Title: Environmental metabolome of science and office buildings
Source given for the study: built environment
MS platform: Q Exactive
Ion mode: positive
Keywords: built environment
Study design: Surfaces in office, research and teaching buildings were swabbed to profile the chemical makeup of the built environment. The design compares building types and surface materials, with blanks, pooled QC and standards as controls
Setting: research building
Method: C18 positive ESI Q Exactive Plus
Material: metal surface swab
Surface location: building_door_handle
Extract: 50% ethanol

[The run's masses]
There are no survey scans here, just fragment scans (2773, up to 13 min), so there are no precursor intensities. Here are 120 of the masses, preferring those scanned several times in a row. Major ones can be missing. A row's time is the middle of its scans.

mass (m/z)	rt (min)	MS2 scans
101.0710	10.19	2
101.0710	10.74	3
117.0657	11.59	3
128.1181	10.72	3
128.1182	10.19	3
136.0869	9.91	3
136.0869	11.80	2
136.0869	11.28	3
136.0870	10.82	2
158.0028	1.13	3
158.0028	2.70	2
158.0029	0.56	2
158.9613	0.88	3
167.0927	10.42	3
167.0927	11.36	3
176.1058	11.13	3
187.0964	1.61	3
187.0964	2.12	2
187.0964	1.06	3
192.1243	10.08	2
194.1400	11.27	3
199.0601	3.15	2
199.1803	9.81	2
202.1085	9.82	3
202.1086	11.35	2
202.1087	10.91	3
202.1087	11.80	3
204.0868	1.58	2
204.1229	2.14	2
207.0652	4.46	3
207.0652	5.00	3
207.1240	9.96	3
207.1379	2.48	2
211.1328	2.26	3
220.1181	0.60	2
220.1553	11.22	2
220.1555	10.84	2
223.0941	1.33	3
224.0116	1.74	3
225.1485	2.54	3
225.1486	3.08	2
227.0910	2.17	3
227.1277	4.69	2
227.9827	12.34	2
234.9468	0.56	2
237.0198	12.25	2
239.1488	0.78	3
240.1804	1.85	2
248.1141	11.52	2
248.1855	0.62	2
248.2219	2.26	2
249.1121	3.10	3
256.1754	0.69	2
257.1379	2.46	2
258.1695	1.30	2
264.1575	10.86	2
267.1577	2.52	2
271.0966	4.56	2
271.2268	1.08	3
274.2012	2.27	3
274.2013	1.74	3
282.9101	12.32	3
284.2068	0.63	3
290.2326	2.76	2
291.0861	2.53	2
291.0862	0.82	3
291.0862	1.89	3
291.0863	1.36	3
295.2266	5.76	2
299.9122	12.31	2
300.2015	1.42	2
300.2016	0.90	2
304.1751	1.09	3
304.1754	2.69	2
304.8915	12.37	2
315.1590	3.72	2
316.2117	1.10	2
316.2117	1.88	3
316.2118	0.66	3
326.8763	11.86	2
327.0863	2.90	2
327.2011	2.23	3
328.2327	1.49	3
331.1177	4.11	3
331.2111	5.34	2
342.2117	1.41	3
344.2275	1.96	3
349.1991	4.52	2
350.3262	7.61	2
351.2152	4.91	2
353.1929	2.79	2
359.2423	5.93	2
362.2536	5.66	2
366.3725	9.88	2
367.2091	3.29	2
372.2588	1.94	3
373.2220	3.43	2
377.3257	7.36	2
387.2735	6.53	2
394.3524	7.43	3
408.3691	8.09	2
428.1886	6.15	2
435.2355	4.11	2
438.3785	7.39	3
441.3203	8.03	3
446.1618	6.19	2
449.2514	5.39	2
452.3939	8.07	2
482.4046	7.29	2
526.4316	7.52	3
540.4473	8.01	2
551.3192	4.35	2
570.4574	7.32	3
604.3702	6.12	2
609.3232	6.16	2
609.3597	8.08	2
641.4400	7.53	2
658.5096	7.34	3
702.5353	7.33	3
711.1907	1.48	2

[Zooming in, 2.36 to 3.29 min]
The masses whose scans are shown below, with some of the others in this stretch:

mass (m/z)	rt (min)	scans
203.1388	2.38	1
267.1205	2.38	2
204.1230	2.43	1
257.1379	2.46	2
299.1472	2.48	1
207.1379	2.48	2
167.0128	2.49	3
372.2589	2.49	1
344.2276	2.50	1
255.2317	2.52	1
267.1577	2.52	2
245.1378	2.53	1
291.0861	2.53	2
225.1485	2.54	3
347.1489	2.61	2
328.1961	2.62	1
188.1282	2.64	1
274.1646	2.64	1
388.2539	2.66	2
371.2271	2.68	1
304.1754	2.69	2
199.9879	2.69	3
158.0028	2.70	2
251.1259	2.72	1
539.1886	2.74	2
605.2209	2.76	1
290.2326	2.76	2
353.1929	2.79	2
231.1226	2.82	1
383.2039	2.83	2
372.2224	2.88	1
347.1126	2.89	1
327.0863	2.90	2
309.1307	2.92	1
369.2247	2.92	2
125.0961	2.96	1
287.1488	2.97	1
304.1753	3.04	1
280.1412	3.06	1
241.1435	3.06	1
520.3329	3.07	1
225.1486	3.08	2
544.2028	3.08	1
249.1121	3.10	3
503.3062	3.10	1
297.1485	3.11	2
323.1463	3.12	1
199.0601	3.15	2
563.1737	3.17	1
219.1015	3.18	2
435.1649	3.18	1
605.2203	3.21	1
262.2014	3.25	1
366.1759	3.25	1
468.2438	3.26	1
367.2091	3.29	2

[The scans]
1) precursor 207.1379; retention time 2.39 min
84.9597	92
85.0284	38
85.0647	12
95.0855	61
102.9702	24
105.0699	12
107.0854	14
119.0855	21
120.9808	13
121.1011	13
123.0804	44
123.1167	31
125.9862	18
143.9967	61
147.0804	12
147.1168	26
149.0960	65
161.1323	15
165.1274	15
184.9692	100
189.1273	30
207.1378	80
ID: Composition C13H19O2+; not identified further. Confidence 1.00.
Peak assignments: 207.1378: C13H19O2+ precursor | 189.1273: C13H17O+ loss of H2O | 165.1274: C11H17O+ loss of C2H2O | 161.1323: C12H17+ loss of CH2O2 | 149.0960: C10H13O+ loss of C3H6O | 147.1168: C11H15+ loss of C2H4O2 | 147.0804: C10H11O+ loss of C3H8O | 123.1167: C9H15+ loss of C4H4O2 | 123.0804: C8H11O+ loss of C5H8O | 121.1011: C9H13+ loss of C4H6O2 | 119.0855: C9H11+ loss of C4H8O2 | 107.0854: C8H11+ loss of C5H8O2 | 105.0699: C8H9+ loss of C5H10O2 | 95.0855: C7H11+ loss of C6H8O2 | 85.0647: C5H9O+ loss of C8H10O | 85.0284: C4H5O2+ loss of C9H14

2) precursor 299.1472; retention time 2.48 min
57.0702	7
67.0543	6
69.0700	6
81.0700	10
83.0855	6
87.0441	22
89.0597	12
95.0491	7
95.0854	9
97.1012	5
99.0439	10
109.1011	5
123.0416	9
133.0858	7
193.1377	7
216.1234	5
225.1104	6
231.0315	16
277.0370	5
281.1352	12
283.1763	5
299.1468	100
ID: By mass alone: 133.0858 C6H13O3+, 109.1011 C8H13+, 99.0439 C5H7O2+, 97.1012 C7H13+, 95.0854 C7H11+, 95.0491 C6H7O+, 89.0597 C4H9O2+, 87.0441 C4H7O2+, 83.0855 C6H11+, 81.0700 C6H9+, 69.0700 C5H9+, 67.0543 C5H7+, 57.0702 C4H9+. Commonly read as 133.0858 (polyethylene glycol unit), 89.0597 (polyethylene glycol unit), though other structures fit.

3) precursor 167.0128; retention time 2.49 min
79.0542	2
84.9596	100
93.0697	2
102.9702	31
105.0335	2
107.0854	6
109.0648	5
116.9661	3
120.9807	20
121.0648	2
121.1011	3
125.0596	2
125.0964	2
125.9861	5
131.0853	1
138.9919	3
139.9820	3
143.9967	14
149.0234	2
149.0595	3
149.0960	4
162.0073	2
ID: Reads as inorganic or metal-containing ion. Confidence 0.80.

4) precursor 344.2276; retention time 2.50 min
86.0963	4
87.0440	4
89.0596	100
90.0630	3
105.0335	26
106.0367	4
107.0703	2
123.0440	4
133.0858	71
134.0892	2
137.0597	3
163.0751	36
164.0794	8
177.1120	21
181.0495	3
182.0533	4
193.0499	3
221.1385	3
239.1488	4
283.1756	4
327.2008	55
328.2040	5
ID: Likely heptaethylene glycol, OCCOCCOCCOCCOCCOCCOCCO (C14H30O8, [M+NH4]+). Confidence 0.87.
Peak assignments: 327.2008: C14H31O8+ loss of NH3 | 177.1120: C8H17O4+ from *CCOCCOCCOCCO | 163.0751: C10H11O2+ | 133.0858: C6H13O3+ from *CCOCCOCCO | 123.0440: C7H7O2+ | 105.0335: C7H5O+ | 89.0596: C4H9O2+ from *CCOCCO
Candidates for C14H30O8 [M+NH4]+, with the chance of each: heptaethylene glycol, OCCOCCOCCOCCOCCOCCOCCO (0.87) | something else (0.13)

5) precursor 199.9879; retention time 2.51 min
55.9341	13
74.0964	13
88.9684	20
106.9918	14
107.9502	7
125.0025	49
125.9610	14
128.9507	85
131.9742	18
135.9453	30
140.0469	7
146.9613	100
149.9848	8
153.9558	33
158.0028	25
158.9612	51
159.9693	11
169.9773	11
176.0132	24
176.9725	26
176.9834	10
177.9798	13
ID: Probably not a sample metabolite as such: iron adduct ion, FeC5H8N2O3+. Confidence 0.95.

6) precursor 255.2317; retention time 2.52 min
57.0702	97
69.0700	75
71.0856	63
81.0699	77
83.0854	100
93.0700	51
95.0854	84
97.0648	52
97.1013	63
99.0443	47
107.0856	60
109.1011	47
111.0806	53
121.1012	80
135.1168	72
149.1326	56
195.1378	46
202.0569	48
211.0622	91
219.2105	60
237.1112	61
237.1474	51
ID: Likely formula C16H30O2 ([M+H]+, ion C16H31O2+). Confidence 0.72.
Peak assignments: 219.2105: C16H27+ loss of 2 H2O | 135.1168: C10H15+ | 121.1012: C9H13+ | 111.0806: C7H11O+ loss of C9H20O | 109.1011: C8H13+ loss of C8H18O2 | 107.0856: C8H11+ | 99.0443: C5H7O2+ loss of C11H24 | 97.1013: C7H13+ loss of C9H18O2 | 97.0648: C6H9O+ loss of C10H22O | 95.0854: C7H11+ loss of C9H20O2 | 93.0700: C7H9+ | 83.0854: C6H11+ loss of C10H20O2 | 81.0699: C6H9+ loss of C10H22O2 | 71.0856: C5H11+ loss of C11H20O2 | 69.0700: C5H9+ loss of C11H22O2 | 57.0702: C4H9+ loss of C12H22O2

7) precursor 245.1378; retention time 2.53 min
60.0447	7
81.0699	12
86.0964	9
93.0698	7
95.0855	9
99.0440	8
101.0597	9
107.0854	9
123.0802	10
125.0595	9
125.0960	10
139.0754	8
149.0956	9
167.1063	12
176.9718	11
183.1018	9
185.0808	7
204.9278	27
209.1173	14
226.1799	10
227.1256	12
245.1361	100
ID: Losses from the precursor: 2 H2O to 209.1173. By mass alone: 139.0754 C8H11O2+, 125.0960 C8H13O+, 125.0595 C7H9O2+, 123.0802 C8H11O+, 107.0854 C8H11+, 101.0597 C5H9O2+, 99.0440 C5H7O2+, 95.0855 C7H11+, 93.0698 C7H9+, 86.0964 C5H12N+, 81.0699 C6H9+, 60.0447 C2H6NO+. Commonly read as 86.0964 (leucine or isoleucine immonium), though other structures fit.

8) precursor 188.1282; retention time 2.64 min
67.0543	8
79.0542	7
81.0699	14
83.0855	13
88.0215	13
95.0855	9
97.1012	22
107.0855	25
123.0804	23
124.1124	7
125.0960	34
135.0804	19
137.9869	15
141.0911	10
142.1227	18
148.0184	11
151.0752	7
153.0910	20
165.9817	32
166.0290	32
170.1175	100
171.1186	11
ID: Composition C9H18NO3+; not identified further. Confidence 1.00.
Peak assignments: 170.1175: C9H16NO2+ loss of H2O | 153.0910: C9H13O2+ loss of H2O + NH3 | 142.1227: C8H16NO+ loss of CH2O2 | 141.0911: C8H13O2+ loss of CH5NO | 135.0804: C9H11O+ loss of 2 H2O + NH3 | 125.0960: C8H13O+ loss of CH5NO2 | 124.1124: C8H14N+ loss of CH2O2 + H2O | 123.0804: C8H11O+ | 107.0855: C8H11+ | 97.1012: C7H13+ loss of C2H5NO3 | 95.0855: C7H11+ loss of C2H7NO3 | 83.0855: C6H11+ loss of C3H7NO3 | 81.0699: C6H9+ loss of C3H9NO3 | 79.0542: C6H7+ | 67.0543: C5H7+ loss of C4H11NO3

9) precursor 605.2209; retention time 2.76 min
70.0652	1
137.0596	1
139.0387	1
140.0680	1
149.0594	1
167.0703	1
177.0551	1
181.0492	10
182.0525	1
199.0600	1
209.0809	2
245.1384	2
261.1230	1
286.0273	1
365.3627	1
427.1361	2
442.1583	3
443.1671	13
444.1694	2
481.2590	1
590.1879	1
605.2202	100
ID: Likely formula C28H38O13 ([M+Na]+, ion C28H38NaO13+). Confidence 0.92.
Peak assignments: 605.2202: C28H38NaO13+ precursor | 443.1671: C22H28NaO8+ loss of C6H10O5 | 442.1583: C22H27NaO8+• | 427.1361: C21H24NaO8+ loss of C7H14O5 | 245.1384: C12H21O5+ | 209.0809: C11H13O4+ | 199.0600: C9H11O5+ | 181.0492: C9H9O4+ | 177.0551: C10H9O3+ | 167.0703: C9H11O3+ | 149.0594: C9H9O2+ | 139.0387: C7H7O3+ | 137.0596: C8H9O2+
Candidates for C28H38O13 [M+Na]+, with the chance of each: COc1cc(C2c3cc(OC)c(OC4OC(CO)C(O)C(O)C4O)c(OC)c3CC(CO)C2CO)cc(OC)c1O (0.14) | COc1cc(C2CC(CO)C(Cc3cc(OC)c(OC4OC(CO)C(O)C(O)C4O)c(OC)c3)O2)cc(OC)c1O (0.04) | Tortoside B (Manglieside E), COc1cc(C2OCC(Cc3cc(OC)c(OC4OC(CO)C(O)C(O)C4O)c(OC)c3)C2CO)cc(OC)c1O (0.03) | something else (0.79)

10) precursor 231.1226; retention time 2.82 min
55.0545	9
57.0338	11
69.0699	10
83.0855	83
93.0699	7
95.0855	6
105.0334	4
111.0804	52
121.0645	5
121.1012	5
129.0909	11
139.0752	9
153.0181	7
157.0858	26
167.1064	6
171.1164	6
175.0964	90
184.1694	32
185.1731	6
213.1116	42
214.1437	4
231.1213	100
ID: Likely formula C11H18O5 ([M+H]+, ion C11H19O5+). Confidence 0.80.
Peak assignments: 231.1213: C11H19O5+ precursor | 213.1116: C11H17O4+ loss of H2O | 175.0964: C8H15O4+ loss of C3H4O | 167.1064: C10H15O2+ loss of CH2O2 + H2O | 157.0858: C8H13O3+ loss of C3H6O2 | 139.0752: C8H11O2+ loss of C3H8O3 | 129.0909: C7H13O2+ loss of C4H6O3 | 121.1012: C9H13+ loss of C2H6O5 | 121.0645: C8H9O+ | 111.0804: C7H11O+ loss of C4H8O4 | 105.0334: C7H5O+ | 95.0855: C7H11+ loss of C4H8O5 | 93.0699: C7H9+ loss of C4H10O5 | 83.0855: C6H11+ loss of C5H8O5 | 69.0699: C5H9+ loss of C6H10O5 | 57.0338: C3H5O+ loss of C8H14O4 | 55.0545: C4H7+ loss of C7H12O5
Candidates for C11H18O5 [M+H]+, with the chance of each: 8-(oxiran-2-ylmethoxy)-8-oxooctanoic acid, O=C(O)CCCCCCC(=O)OCC1CO1 (0.23) | something else (0.77)

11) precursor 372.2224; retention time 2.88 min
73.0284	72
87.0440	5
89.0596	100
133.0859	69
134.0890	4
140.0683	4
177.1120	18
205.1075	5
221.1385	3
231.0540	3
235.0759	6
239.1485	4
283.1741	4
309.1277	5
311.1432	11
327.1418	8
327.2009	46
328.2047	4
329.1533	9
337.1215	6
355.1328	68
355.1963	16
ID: Likely formula C15H30O9 ([M+NH4]+, ion C15H34NO9+). Confidence 0.94. Class: Carboxylic acids and derivatives.
Peak assignments: 355.1963: C15H31O9+ loss of NH3 | 327.2009: C14H31O8+ loss of CH3NO | 283.1741: C12H27O7+ loss of C3H7NO2 | 177.1120: C8H17O4+ loss of C7H17NO5 | 133.0859: C6H13O3+ | 89.0596: C4H9O2+ | 87.0440: C4H7O2+ | 73.0284: C3H5O2+
Candidates for C15H30O9 [M+NH4]+, with the chance of each: O=C(O)CCOCCOCCOCCOCCOCCOCCO (0.12) | O=COCCOCCOCCOCCOCCOCCOCCO (in silico) (0.09) | something else (0.79)

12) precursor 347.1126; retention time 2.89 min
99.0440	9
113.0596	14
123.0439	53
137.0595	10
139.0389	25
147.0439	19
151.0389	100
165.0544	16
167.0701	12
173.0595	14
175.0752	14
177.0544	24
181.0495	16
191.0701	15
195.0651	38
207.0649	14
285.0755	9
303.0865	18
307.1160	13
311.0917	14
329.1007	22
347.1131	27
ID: Likely formula C18H18O7 ([M+H]+, ion C18H19O7+). Confidence 0.75.
Peak assignments: 347.1131: C18H19O7+ precursor | 329.1007: C18H17O6+ loss of H2O | 311.0917: C18H15O5+ loss of 2 H2O | 303.0865: C16H15O6+ loss of C2H4O | 285.0755: C16H13O5+ loss of C2H6O2 | 207.0649: C11H11O4+ loss of C7H8O3 | 195.0651: C10H11O4+ loss of C8H8O3 | 191.0701: C11H11O3+ loss of C7H8O4 | 181.0495: C9H9O4+ loss of C9H10O3 | 177.0544: C10H9O3+ loss of C8H10O4 | 175.0752: C11H11O2+ loss of C7H8O5 | 173.0595: C11H9O2+ loss of C7H10O5 | 167.0701: C9H11O3+ loss of C9H8O4 | 165.0544: C9H9O3+ loss of C9H10O4 | 151.0389: C8H7O3+ loss of C10H12O4 | 147.0439: C9H7O2+ | 139.0389: C7H7O3+ | 137.0595: C8H9O2+ | 123.0439: C7H7O2+ | 113.0596: C6H9O2+ | 99.0440: C5H7O2+

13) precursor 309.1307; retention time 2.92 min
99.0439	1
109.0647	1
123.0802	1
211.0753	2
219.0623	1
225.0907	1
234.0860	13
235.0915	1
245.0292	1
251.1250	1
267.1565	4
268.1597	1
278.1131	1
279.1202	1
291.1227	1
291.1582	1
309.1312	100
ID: Likely formula C14H22O6 ([M+Na]+, ion C14H22NaO6+). Confidence 0.98.
Peak assignments: 309.1312: C14H22NaO6+ precursor | 279.1202: C13H20NaO5+ loss of CH2O | 251.1250: C12H20NaO4+ loss of C2H2O2 | 234.0860: C11H15NaO4+• | 219.0623: C10H12NaO4+ loss of C4H10O2 | 109.0647: C7H9O+ | 99.0439: C5H7O2+
Candidates for C14H22O6 [M+Na]+, with the chance of each: COc1cc(CCCO)cc(OC)c1OC(CO)CO (0.48) | something else (0.52)

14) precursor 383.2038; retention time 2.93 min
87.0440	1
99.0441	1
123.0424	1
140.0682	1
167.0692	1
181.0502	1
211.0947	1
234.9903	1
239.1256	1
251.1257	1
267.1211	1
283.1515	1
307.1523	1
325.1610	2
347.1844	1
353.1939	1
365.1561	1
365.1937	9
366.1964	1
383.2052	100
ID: Likely formula C18H32O7 ([M+Na]+, ion C18H32NaO7+). Confidence 0.95.
Peak assignments: 383.2052: C18H32NaO7+ precursor | 365.1937: C18H30NaO6+ loss of H2O | 353.1939: C17H30NaO6+ loss of CH2O | 325.1610: C15H26NaO6+ loss of C3H6O | 307.1523: C15H24NaO5+ loss of C3H8O2 | 283.1515: C13H24NaO5+ loss of C5H8O2 | 267.1211: C12H20NaO5+ loss of C6H12O2 | 251.1257: C12H20NaO4+ loss of C6H12O3 | 239.1256: C11H20NaO4+ loss of C7H12O3 | 211.0947: C9H16NaO4+ loss of C9H16O3 | 181.0502: C9H9O4+ | 123.0424: C5H8NaO2+ | 99.0441: C5H7O2+ | 87.0440: C4H7O2+

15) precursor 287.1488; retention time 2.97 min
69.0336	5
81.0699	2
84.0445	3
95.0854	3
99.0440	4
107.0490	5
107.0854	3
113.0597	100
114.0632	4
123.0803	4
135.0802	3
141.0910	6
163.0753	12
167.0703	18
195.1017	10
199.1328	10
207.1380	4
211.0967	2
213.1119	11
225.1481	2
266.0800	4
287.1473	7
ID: Comes out with scan 13, and together they fit one molecule, C14H22O6, as [M+Na]+ there and [M+H]+ here. So this ion is probably C14H23O6+.
Peak assignments: 287.1473: C14H23O6+ precursor | 213.1119: C11H17O4+ loss of C3H6O2 | 199.1328: C11H19O3+ loss of C3H4O3 | 195.1017: C11H15O3+ loss of C3H8O3 | 167.0703: C9H11O3+ loss of C5H12O3 | 141.0910: C8H13O2+ loss of C6H10O4 | 113.0597: C6H9O2+ loss of C8H14O4 | 107.0490: C7H7O+ loss of C7H16O5 | 69.0336: C4H5O+
Candidates for C14H22O6 [M+H]+, with the chance of each: C=C(C)C(=O)OCCOCCOCCOC(=O)C(=C)C (0.11) | something else (0.89)

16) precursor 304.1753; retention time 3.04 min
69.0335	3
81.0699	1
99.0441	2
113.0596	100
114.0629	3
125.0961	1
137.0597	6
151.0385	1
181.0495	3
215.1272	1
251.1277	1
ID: Composition C14H26NO6+; not identified further. Confidence 0.98. Class: Carboxylic acids and derivatives.
Peak assignments: 137.0597: C8H9O2+ | 113.0596: C6H9O2+ loss of C8H17NO4

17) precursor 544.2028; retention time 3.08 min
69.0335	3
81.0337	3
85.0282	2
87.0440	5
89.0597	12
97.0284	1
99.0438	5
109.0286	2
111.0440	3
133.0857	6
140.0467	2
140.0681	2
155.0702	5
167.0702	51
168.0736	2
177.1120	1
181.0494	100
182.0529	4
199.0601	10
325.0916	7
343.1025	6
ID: Likely formula C24H30O13 ([M+NH4]+, ion C24H34NO13+). Confidence 0.98. Class: Tannins.
Peak assignments: 343.1025: C15H19O9+ | 325.0916: C15H17O8+ | 199.0601: C9H11O5+ | 181.0494: C9H9O4+ | 167.0702: C9H11O3+ | 155.0702: C8H11O3+ | 133.0857: C6H13O3+ | 99.0438: C5H7O2+ | 89.0597: C4H9O2+ | 87.0440: C4H7O2+
Candidates for C24H30O13 [M+NH4]+, with the chance of each: COc1cc(C(=O)OCC2OC(Oc3c(OC)cc(CO)cc3OC)C(O)C(O)C2O)cc(OC)c1O (in silico) (0.18) | COc1cc(COC2OC(COC(=O)c3cc(OC)c(O)c(OC)c3)C(O)C(O)C2O)cc(OC)c1O (in silico) (0.03) | something else (0.79)

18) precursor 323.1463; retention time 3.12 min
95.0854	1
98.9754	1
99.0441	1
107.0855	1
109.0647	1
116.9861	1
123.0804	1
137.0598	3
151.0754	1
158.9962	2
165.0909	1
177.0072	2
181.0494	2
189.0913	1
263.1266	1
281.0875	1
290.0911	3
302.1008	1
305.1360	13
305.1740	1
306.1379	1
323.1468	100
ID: Likely formula C15H24O6 ([M+Na]+, ion C15H24NaO6+). Confidence 0.93.
Peak assignments: 323.1468: C15H24NaO6+ precursor | 305.1360: C15H22NaO5+ loss of H2O | 189.0913: C12H13O2+ | 181.0494: C9H9O4+ | 165.0909: C10H13O2+ loss of C5H11NaO4 | 151.0754: C9H11O2+ loss of C6H13NaO4 | 137.0598: C8H9O2+ loss of C7H15NaO4 | 123.0804: C8H11O+ | 109.0647: C7H9O+ | 107.0855: C8H11+ | 99.0441: C5H7O2+ | 95.0854: C7H11+

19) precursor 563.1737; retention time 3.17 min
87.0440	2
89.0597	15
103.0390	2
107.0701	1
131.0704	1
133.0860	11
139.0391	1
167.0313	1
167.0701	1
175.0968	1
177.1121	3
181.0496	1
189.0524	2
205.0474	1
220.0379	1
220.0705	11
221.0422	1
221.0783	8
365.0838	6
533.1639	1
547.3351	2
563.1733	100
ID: Likely formula C25H32O13 ([M+Na]+, ion C25H32NaO13+). Confidence 0.99. Class: Tannins.
Peak assignments: 563.1733: C25H32NaO13+ precursor | 533.1639: C24H30NaO12+ loss of CH2O | 365.0838: C15H18NaO9+ loss of C10H14O4 | 221.0783: C10H14NaO4+ | 220.0705: C10H13NaO4+• | 205.0474: C9H10NaO4+ | 189.0524: C9H10NaO3+ | 181.0496: C9H9O4+ | 177.1121: C8H17O4+ | 175.0968: C8H15O4+ | 167.0701: C9H11O3+ | 167.0313: C6H8NaO4+ | 139.0391: C7H7O3+ | 133.0860: C6H13O3+ | 131.0704: C6H11O3+ | 107.0701: C4H11O3+ | 103.0390: C4H7O3+ | 89.0597: C4H9O2+ | 87.0440: C4H7O2+

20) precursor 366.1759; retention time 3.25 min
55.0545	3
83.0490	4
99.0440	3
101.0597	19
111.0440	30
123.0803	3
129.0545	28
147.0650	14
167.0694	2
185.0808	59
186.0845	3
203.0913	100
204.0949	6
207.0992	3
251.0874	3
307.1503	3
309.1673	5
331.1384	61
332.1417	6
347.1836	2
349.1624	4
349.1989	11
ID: Likely formula C15H24O9 ([M+NH4]+, ion C15H28NO9+). Confidence 0.99.
Peak assignments: 331.1384: C15H23O8+ loss of H2O + NH3 | 203.0913: C9H15O5+ loss of C6H13NO4 | 185.0808: C9H13O4+ loss of C6H15NO5 | 147.0650: C6H11O4+ | 129.0545: C6H9O3+ | 111.0440: C6H7O2+ | 101.0597: C5H9O2+ | 83.0490: C5H7O+
Candidates for C15H24O9 [M+NH4]+, with the chance of each: O=C(O)CCCCC(=O)OCC(CO)OC(=O)CCCCC(=O)O (0.30) | O=C(O)CCCCC(=O)OCC(O)COC(=O)CCCCC(=O)O (in silico) (0.10) | something else (0.60)

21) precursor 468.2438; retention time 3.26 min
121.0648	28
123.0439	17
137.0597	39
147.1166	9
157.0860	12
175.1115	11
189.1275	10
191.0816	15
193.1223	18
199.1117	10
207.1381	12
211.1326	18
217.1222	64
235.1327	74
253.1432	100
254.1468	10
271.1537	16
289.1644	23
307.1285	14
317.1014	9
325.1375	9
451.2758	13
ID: Likely formula C20H34O11 ([M+NH4]+, ion C20H38NO11+). Confidence 0.99.
Peak assignments: 289.1644: C14H25O6+ loss of C6H13NO5 | 271.1537: C14H23O5+ loss of C6H15NO6 | 253.1432: C14H21O4+ | 235.1327: C14H19O3+ | 217.1222: C14H17O2+ | 211.1326: C12H19O3+ | 207.1381: C13H19O2+ | 199.1117: C14H15O+ | 193.1223: C12H17O2+ | 189.1275: C13H17O+ | 175.1115: C12H15O+ | 157.0860: C8H13O3+ | 147.1166: C11H15+ | 137.0597: C8H9O2+ | 123.0439: C7H7O2+ | 121.0648: C8H9O+

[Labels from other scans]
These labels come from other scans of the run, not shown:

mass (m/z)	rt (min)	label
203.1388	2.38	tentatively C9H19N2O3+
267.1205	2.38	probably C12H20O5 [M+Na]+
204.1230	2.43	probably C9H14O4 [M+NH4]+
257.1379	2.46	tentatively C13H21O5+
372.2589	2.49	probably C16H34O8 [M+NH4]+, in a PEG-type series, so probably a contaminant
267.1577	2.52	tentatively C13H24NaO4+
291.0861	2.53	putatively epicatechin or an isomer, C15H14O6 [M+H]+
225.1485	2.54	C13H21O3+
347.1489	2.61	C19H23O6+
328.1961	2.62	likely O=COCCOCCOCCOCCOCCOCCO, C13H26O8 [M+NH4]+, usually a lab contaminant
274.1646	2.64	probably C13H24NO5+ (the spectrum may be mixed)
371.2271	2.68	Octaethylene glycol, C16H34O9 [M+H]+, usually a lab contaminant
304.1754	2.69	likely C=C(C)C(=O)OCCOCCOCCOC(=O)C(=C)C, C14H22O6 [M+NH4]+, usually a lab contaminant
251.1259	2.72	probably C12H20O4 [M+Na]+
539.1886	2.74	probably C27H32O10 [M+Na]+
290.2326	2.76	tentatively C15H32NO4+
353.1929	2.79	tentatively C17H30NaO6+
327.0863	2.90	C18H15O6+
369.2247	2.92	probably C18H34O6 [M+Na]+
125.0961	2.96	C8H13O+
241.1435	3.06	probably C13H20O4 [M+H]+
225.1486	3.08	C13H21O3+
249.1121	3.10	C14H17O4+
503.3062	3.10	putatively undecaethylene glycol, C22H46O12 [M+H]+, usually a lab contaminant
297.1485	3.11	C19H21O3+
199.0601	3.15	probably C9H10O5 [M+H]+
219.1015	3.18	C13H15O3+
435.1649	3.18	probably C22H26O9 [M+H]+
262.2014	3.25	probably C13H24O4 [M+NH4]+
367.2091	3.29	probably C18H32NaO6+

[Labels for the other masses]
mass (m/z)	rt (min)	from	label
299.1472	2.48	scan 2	not assigned
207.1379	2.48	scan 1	C13H19O2+
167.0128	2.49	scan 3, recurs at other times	probably an inorganic or metal-containing ion (perhaps background, or a peak's tail)
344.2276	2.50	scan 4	likely heptaethylene glycol, C14H30O8 [M+NH4]+, usually a lab contaminant
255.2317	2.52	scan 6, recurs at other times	probably C16H30O2 [M+H]+ (perhaps background, or a peak's tail)
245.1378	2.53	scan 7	not assigned
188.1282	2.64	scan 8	C9H18NO3+
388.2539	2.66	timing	probably [M+NH4]+ of the molecule that gives 371.2271 (Octaethylene glycol), usually a lab contaminant
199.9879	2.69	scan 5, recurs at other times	probably an iron adduct ion (perhaps background, or a peak's tail)
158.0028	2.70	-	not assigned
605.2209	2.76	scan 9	probably C28H38O13 [M+Na]+
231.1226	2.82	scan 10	probably C11H18O5 [M+H]+
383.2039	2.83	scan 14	probably C18H32O7 [M+Na]+
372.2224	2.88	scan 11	probably C15H30O9 [M+NH4]+
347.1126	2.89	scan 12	probably C18H18O7 [M+H]+
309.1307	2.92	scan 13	probably C14H22O6 [M+Na]+
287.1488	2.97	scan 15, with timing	probably [M+H]+ of the molecule that gives 309.1307 (C14H22O6)
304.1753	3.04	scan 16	C14H26NO6+
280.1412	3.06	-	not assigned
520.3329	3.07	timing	probably [M+NH4]+ of the molecule that gives 503.3062 (putatively undecaethylene glycol), usually a lab contaminant
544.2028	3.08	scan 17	probably C24H30O13 [M+NH4]+
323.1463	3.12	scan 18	probably C15H24O6 [M+Na]+
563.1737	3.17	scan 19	probably C25H32O13 [M+Na]+
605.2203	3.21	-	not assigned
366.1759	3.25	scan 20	probably C15H24O9 [M+NH4]+
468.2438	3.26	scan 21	probably C20H34O11 [M+NH4]+

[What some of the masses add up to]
- At 2.68 min, 2 masses probably come from one molecule, Octaethylene glycol (C16H34O9), usually a lab contaminant: 371.2271 [M+H]+ and 388.2539 [M+NH4]+.
- At 2.92 min, 2 masses probably come from one molecule, C14H22O6: 309.1307 [M+Na]+ and 287.1488 [M+H]+.
- At 3.10 min, 2 masses probably come from one molecule, putatively undecaethylene glycol (C22H46O12), usually a lab contaminant: 503.3062 [M+H]+ and 520.3329 [M+NH4]+.